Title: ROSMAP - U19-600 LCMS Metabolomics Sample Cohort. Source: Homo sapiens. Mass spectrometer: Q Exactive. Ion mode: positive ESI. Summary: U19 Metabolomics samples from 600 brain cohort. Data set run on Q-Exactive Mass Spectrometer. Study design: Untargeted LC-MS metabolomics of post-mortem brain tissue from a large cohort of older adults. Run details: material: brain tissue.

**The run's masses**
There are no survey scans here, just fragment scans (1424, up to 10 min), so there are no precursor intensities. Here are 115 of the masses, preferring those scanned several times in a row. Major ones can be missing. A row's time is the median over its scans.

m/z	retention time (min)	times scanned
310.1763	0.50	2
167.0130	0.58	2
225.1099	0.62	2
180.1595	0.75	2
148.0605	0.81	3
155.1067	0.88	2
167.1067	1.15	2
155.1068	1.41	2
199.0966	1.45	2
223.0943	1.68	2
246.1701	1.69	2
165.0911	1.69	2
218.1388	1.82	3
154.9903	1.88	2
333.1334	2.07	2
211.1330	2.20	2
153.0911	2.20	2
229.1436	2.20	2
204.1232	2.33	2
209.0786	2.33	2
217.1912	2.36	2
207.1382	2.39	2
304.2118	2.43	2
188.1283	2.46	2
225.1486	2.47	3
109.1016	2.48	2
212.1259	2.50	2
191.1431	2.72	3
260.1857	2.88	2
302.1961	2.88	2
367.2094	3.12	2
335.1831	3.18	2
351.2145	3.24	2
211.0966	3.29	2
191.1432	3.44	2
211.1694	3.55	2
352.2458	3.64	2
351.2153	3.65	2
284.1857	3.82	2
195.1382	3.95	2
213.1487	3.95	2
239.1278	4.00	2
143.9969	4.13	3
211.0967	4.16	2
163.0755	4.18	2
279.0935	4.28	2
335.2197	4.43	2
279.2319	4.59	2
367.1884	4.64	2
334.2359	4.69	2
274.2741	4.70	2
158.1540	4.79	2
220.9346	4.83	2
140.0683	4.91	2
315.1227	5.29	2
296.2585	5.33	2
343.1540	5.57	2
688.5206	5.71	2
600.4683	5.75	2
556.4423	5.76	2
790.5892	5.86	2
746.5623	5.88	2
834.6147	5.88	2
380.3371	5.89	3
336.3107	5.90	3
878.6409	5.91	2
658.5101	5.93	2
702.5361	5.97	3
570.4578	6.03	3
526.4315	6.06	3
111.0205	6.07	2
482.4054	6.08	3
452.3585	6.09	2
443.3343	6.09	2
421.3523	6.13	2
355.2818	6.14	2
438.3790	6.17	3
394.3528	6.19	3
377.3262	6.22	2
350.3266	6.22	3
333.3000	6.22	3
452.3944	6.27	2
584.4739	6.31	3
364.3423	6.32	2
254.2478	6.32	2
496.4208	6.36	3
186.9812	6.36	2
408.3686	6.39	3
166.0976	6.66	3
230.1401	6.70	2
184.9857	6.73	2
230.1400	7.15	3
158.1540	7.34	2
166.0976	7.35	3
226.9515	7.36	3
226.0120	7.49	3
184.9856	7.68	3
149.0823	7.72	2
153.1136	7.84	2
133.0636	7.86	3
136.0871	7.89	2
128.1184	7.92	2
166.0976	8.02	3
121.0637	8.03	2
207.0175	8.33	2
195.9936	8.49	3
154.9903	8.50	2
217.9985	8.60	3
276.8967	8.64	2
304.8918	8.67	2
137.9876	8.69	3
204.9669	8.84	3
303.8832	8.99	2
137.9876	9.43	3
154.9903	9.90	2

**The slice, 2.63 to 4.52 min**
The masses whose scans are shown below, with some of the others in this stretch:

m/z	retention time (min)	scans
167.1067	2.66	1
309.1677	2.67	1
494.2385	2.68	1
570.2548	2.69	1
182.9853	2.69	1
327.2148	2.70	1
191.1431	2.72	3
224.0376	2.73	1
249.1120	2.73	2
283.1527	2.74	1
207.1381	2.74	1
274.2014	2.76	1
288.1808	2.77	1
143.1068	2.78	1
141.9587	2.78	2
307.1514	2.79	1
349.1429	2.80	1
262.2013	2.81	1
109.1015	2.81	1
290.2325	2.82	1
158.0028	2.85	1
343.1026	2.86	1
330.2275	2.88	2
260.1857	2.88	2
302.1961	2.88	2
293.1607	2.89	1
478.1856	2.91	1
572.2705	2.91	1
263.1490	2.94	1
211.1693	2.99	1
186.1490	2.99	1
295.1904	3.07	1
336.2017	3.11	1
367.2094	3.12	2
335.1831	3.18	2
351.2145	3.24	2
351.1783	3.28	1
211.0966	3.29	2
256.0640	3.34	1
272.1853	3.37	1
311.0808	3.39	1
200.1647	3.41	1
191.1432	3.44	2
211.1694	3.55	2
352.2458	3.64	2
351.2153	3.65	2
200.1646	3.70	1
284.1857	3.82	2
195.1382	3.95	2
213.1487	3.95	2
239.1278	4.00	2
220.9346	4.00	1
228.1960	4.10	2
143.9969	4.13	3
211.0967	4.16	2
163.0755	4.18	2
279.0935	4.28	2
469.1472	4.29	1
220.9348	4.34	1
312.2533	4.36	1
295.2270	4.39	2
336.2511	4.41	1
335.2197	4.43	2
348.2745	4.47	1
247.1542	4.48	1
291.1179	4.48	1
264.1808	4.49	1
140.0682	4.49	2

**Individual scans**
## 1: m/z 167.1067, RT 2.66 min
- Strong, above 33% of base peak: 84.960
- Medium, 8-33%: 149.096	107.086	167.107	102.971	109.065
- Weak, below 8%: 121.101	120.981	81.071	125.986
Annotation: Ion C10H15O2+, likely [M+H]+ of C10H14O2; structure open. Much of the strong signal is not assigned to this ion.

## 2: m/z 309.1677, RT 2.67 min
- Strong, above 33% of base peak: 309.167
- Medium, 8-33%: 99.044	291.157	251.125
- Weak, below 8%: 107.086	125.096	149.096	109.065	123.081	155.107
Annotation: Best ion formula, uncertain: C15H26NaO5+. This ion alone may not settle the call.
Peak assignments: 309.167 C15H26NaO5+ (precursor); 291.157 C15H24NaO4+; 251.125 C12H20NaO4+; 155.107 C9H15O2+; 149.096 C10H13O+; 125.096 C8H13O+; 123.081 C8H11O+; 109.065 C7H9O+; 107.086 C8H11+; 99.044 C5H7O2+

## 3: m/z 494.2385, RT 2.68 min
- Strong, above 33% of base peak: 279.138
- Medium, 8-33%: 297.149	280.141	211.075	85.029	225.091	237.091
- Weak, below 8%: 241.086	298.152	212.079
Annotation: Ion C25H36NO9+, likely [M+NH4]+ of C25H32O9; structure open. Much of the strong signal is not assigned to this ion.

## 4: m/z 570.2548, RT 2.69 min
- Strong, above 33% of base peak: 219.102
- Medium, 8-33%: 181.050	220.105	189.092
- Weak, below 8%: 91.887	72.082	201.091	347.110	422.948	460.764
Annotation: [M+NH4]+ of C27H36O12; a weak lead is 5'-Methoxyisolariciresinol 3alpha-O-beta-glucopyranoside, COc1cc2c(cc1O)C(c1cc(OC)c(O)c(OC)c1)C(COC1OC(CO)C(O)C(O)C1O)C(CO)C2 or something close to it.
Peak assignments: 219.102 C13H15O3+; 201.091 C13H13O2+; 189.092 C12H13O2+; 181.050 C9H9O4+
Possible structures for C27H36O12 [M+NH4]+ (probability): 5'-Methoxyisolariciresinol 3alpha-O-beta-glucopyranoside, COc1cc2c(cc1O)C(c1cc(OC)c(O)c(OC)c1)C(COC1OC(CO)C(O)C(O)C1O)C(CO)C2 0.17; Lyoniside, COc1cc(C2c3c(cc(OC)c(O)c3OC)CC(CO)C2COC2OCC(O)C(O)C2O)cc(OC)c1O 0.13; other 0.70

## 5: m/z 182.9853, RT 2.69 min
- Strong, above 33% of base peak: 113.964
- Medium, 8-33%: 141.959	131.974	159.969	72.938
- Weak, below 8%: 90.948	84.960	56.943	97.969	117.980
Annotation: Reads as inorganic or metal-containing ion.

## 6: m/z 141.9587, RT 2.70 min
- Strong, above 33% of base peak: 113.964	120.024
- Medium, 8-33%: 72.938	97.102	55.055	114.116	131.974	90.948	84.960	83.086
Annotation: Likely iron adduct ion: FeC3H4NO2+.

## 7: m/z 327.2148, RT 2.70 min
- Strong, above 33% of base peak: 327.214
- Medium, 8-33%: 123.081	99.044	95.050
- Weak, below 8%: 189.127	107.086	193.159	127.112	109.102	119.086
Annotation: Small ions: 127.112 C8H15O+, 123.081 C8H11O+, 119.086 C9H11+, 109.102 C8H13+, 107.086 C8H11+, 99.044 C5H7O2+, 95.050 C6H7O+.

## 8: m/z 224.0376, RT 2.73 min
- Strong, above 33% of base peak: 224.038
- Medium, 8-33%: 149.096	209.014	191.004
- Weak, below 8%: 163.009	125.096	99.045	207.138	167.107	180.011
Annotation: Ion C10H10NO3S+, likely [M+H]+ of C10H9NO3S; structure open.
Peak assignments: 224.038 C10H10NO3S+ (precursor); 209.014 C9H7NO3S+•; 191.004 C9H5NO2S+•; 180.011 C8H6NO2S+; 163.009 C8H5NOS+•; 99.045 C5H7O2+

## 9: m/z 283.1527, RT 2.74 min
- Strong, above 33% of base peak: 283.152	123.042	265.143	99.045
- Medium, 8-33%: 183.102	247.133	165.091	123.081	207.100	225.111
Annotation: Precursor loses H2O to 265.143, 2 H2O to 247.133. Small ions: 123.081 C8H11O+, 99.045 C5H7O2+.

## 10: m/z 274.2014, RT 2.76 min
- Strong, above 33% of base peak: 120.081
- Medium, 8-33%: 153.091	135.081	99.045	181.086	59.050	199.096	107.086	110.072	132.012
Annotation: Best ion formula, uncertain: C14H28NO4+.
Peak assignments: 135.081 C9H11O+; 107.086 C8H11+; 99.045 C5H7O2+; 59.050 C3H7O+

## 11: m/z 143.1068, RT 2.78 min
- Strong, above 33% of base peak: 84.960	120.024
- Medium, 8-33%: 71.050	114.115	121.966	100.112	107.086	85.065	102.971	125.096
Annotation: Best ion formula, uncertain: C8H15O2+. Much of the strong signal is not assigned to this ion.

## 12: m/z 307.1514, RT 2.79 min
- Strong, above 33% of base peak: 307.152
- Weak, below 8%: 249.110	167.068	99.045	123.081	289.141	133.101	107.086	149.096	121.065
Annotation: Ion C15H24NaO5+, likely [M+Na]+ of C15H24O5; structure open.
Peak assignments: 307.152 C15H24NaO5+ (precursor); 289.141 C15H22NaO4+; 249.110 C12H18NaO4+; 167.068 C7H12NaO3+; 149.096 C10H13O+; 133.101 C10H13+; 123.081 C8H11O+; 121.065 C8H9O+; 107.086 C8H11+; 99.045 C5H7O2+

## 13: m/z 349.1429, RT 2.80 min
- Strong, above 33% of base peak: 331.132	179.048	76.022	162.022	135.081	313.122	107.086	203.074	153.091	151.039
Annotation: Ion C14H25N2O6S+, likely [M+H]+ of C14H24N2O6S; structure open.
Peak assignments: 331.132 C14H23N2O5S+; 313.122 C14H21N2O4S+; 203.074 C9H15O3S+; 179.048 C5H11N2O3S+; 162.022 C5H8NO3S+; 153.091 C9H13O2+; 151.039 C8H7O3+; 135.081 C9H11O+; 107.086 C8H11+; 76.022 C2H6NS+
Possible structures for C14H24N2O6S [M+H]+ (probability): CCCCCC(=O)C(CC(=O)O)SCC(N)C(=O)NCC(=O)O (in silico) 0.10; other 0.90

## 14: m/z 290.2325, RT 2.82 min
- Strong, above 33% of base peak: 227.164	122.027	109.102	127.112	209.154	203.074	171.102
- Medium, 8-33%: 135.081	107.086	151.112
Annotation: Ion C15H32NO4+, likely [M+NH4]+ of C15H28O4; structure open.
Peak assignments: 227.164 C13H23O3+; 209.154 C13H21O2+; 151.112 C10H15O+; 135.081 C9H11O+; 127.112 C8H15O+; 109.102 C8H13+; 107.086 C8H11+

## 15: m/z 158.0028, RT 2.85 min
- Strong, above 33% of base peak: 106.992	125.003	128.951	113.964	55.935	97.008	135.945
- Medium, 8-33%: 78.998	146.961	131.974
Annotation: Likely iron adduct ion: FeC5H10O2+. This scan alone may not settle the call.

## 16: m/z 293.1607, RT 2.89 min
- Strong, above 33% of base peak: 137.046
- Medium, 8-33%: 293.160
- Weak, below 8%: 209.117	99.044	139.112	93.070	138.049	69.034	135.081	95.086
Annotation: Best ion formula, uncertain: C13H25O7+. This scan alone may not settle the call.
Peak assignments: 293.160 C13H25O7+ (precursor); 209.117 C12H17O3+; 139.112 C9H15O+; 137.046 C4H9O5+; 135.081 C9H11O+; 99.044 C5H7O2+; 93.070 C7H9+; 69.034 C4H5O+

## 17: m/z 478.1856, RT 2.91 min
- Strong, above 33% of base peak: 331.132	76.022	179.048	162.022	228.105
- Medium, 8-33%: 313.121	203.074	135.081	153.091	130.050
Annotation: Ion C19H32N3O9S+, likely [M+H]+ of C19H31N3O9S; structure open.
Peak assignments: 228.105 C11H18NO2S+; 179.048 C5H11N2O3S+; 162.022 C5H8NO3S+; 153.091 C9H13O2+; 135.081 C9H11O+; 130.050 C5H8NO3+; 76.022 C2H6NS+
Possible structures for C19H31N3O9S [M+H]+ (probability): CCCCCC(=O)C(CC(=O)O)SCC(NC(=O)CCC(N)C(=O)O)C(=O)NCC(=O)O (in silico) 0.05; NC(CCC(=O)NC(CSC1CC(=O)OC1CCCCCO)C(=O)NCC(=O)O)C(=O)O (in silico) 0.04; CCCCCC(=O)CC(SCC(NC(=O)CCC(N)C(=O)O)C(=O)NCC(=O)O)C(=O)O (in silico) 0.03; other 0.88

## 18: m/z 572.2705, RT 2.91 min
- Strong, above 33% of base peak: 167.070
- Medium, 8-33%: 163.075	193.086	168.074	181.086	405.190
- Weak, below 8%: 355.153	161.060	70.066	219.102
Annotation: [M+NH4]+ of C27H38O12; a weak lead is Ssioriside, COc1cc(CC(CO)C(COC2OCC(O)C(O)C2O)Cc2cc(OC)c(O)c(OC)c2)cc(OC)c1O or something close to it.
Peak assignments: 219.102 C13H15O3+; 193.086 C11H13O3+; 181.086 C10H13O3+; 167.070 C9H11O3+; 163.075 C10H11O2+; 161.060 C10H9O2+

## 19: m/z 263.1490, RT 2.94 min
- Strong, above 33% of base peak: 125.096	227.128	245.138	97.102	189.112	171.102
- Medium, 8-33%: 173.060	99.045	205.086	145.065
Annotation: Probably MG 9:1;O2, C12H22O6, as [M+H]+.
Peak assignments: 245.138 C12H21O5+; 227.128 C12H19O4+; 189.112 C9H17O4+; 171.102 C9H15O3+; 145.065 C10H9O+; 125.096 C8H13O+; 99.045 C5H7O2+; 97.102 C7H13+

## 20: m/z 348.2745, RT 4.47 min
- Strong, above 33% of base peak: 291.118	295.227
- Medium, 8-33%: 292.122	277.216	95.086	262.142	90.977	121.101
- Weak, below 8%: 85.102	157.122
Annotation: Ion C18H38NO5+, likely [M+NH4]+ of C18H34O5; structure open. Much of the strong signal is not assigned to this ion.

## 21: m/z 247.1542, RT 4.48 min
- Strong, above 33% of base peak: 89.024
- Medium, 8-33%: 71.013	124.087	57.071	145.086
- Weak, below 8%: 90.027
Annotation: Tentatively dibutyl (s)-malate, CCCCOC(=O)CC(O)C(=O)OCCCC (C12H22O5, [M+H]+). Likely class: Hydroxy acids and derivatives.
Peak assignments: 145.086 C7H13O3+; 89.024 C3H5O3+; 71.013 C3H3O2+; 57.071 C4H9+
Possible structures for C12H22O5 [M+H]+ (probability): dibutyl (s)-malate, CCCCOC(=O)CC(O)C(=O)OCCCC 0.67; other 0.33

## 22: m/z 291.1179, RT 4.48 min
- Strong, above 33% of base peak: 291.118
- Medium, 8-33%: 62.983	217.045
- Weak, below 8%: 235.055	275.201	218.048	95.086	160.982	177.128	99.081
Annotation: Comes out with scan 21, and the two masses fit one molecule, C12H22O5, as [M+H]+ there and [M+2Na-H]+ here. From this scan alone: Precursor loses C4H8 to 235.055. Small ions: 99.081 C6H11O+, 95.086 C7H11+.

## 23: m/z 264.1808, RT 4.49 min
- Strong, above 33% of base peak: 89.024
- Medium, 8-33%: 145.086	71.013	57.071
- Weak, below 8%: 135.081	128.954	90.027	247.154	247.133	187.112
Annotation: Appears at about the same time as scan 21, and together they fit one molecule, C12H22O5, as [M+H]+ there and [M+NH4]+ here. Likely dibutyl (s)-malate, CCCCOC(=O)CC(O)C(=O)OCCCC (C12H22O5, [M+NH4]+).
Peak assignments: 145.086 C7H13O3+; 135.081 C9H11O+; 89.024 C3H5O3+; 71.013 C3H3O2+; 57.071 C4H9+ (piece *CCCC)
Possible structures for C12H22O5 [M+NH4]+ (probability): dibutyl (s)-malate, CCCCOC(=O)CC(O)C(=O)OCCCC 0.73; other 0.27

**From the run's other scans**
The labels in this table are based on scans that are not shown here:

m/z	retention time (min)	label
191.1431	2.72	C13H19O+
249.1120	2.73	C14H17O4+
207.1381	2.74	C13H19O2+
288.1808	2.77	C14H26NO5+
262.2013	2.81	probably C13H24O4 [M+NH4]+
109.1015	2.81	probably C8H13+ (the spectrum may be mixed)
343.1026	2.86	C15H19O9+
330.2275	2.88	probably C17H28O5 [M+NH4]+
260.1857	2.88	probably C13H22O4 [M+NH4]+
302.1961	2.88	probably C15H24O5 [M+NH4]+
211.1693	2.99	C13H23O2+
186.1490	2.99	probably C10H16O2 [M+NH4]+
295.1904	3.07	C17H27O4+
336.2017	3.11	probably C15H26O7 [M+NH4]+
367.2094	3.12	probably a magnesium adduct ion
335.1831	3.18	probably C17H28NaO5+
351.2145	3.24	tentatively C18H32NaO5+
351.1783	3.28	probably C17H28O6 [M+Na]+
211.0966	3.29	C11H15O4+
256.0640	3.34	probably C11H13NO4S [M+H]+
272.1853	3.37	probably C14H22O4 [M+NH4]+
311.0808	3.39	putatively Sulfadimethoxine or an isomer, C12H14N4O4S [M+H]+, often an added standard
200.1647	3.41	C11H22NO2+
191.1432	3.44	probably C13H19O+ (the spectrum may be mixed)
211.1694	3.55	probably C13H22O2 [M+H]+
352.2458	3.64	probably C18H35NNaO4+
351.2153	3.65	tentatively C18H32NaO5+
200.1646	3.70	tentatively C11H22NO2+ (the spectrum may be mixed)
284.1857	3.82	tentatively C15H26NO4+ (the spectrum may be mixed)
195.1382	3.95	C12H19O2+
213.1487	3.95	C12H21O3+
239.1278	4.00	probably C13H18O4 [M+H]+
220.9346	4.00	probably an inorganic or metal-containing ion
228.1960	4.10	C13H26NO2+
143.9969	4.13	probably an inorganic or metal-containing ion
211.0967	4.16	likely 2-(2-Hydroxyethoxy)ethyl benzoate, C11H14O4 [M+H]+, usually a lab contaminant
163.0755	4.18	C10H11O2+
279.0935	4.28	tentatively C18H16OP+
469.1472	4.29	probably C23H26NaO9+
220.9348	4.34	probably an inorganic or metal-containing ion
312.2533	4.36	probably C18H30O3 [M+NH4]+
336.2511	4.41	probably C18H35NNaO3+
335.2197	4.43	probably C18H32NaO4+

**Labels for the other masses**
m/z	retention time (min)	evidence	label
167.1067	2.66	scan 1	probably C10H14O2 [M+H]+ (the spectrum may be mixed)
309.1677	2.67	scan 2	tentatively C15H26NaO5+
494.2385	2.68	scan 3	probably C25H32O9 [M+NH4]+ (the spectrum may be mixed)
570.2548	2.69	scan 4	tentatively 5'-Methoxyisolariciresinol 3alpha-O-beta-glucopyranoside or an isomer, C27H36O12 [M+NH4]+
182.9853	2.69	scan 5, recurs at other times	probably an inorganic or metal-containing ion (perhaps background, or a peak's tail)
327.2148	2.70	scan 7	unassigned
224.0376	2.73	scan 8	probably C10H9NO3S [M+H]+
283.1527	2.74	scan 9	unassigned
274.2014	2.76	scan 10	tentatively C14H28NO4+
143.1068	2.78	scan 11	tentatively C8H15O2+ (the spectrum may be mixed)
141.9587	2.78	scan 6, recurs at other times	probably an iron adduct ion (perhaps background, or a peak's tail)
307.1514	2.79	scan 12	probably C15H24O5 [M+Na]+
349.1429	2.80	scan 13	probably C14H24N2O6S [M+H]+
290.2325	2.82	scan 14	probably C15H28O4 [M+NH4]+
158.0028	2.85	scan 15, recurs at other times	probably an iron adduct ion (perhaps background, or a peak's tail)
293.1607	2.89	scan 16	tentatively C13H25O7+
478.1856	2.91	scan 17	probably C19H31N3O9S [M+H]+
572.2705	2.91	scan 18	tentatively Ssioriside or an isomer, C27H38O12 [M+NH4]+
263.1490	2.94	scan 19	likely MG 9:1;O2, C12H22O6 [M+H]+
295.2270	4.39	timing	probably [M+H]+ of the molecule that gives 312.2533 (C18H30O3)
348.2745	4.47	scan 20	probably C18H34O5 [M+NH4]+ (the spectrum may be mixed)
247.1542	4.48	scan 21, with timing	probably [M+H]+ of the molecule that gives 264.1808 (likely dibutyl (s)-malate), usually a lab contaminant
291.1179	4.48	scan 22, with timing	probably [M+2Na-H]+ of the molecule that gives 264.1808 (likely dibutyl (s)-malate), usually a lab contaminant
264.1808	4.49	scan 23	likely dibutyl (s)-malate, C12H22O5 [M+NH4]+, usually a lab contaminant
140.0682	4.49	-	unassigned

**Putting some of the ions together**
- At 4.36 min, 2 masses probably come from one molecule, C18H30O3: 312.2533 [M+NH4]+ and 295.2270 [M+H]+.
- At 4.49 min, 3 masses probably come from one molecule, likely dibutyl (s)-malate (C12H22O5), usually a lab contaminant: 264.1808 [M+NH4]+, 247.1542 [M+H]+ and 291.1179 [M+2Na-H]+.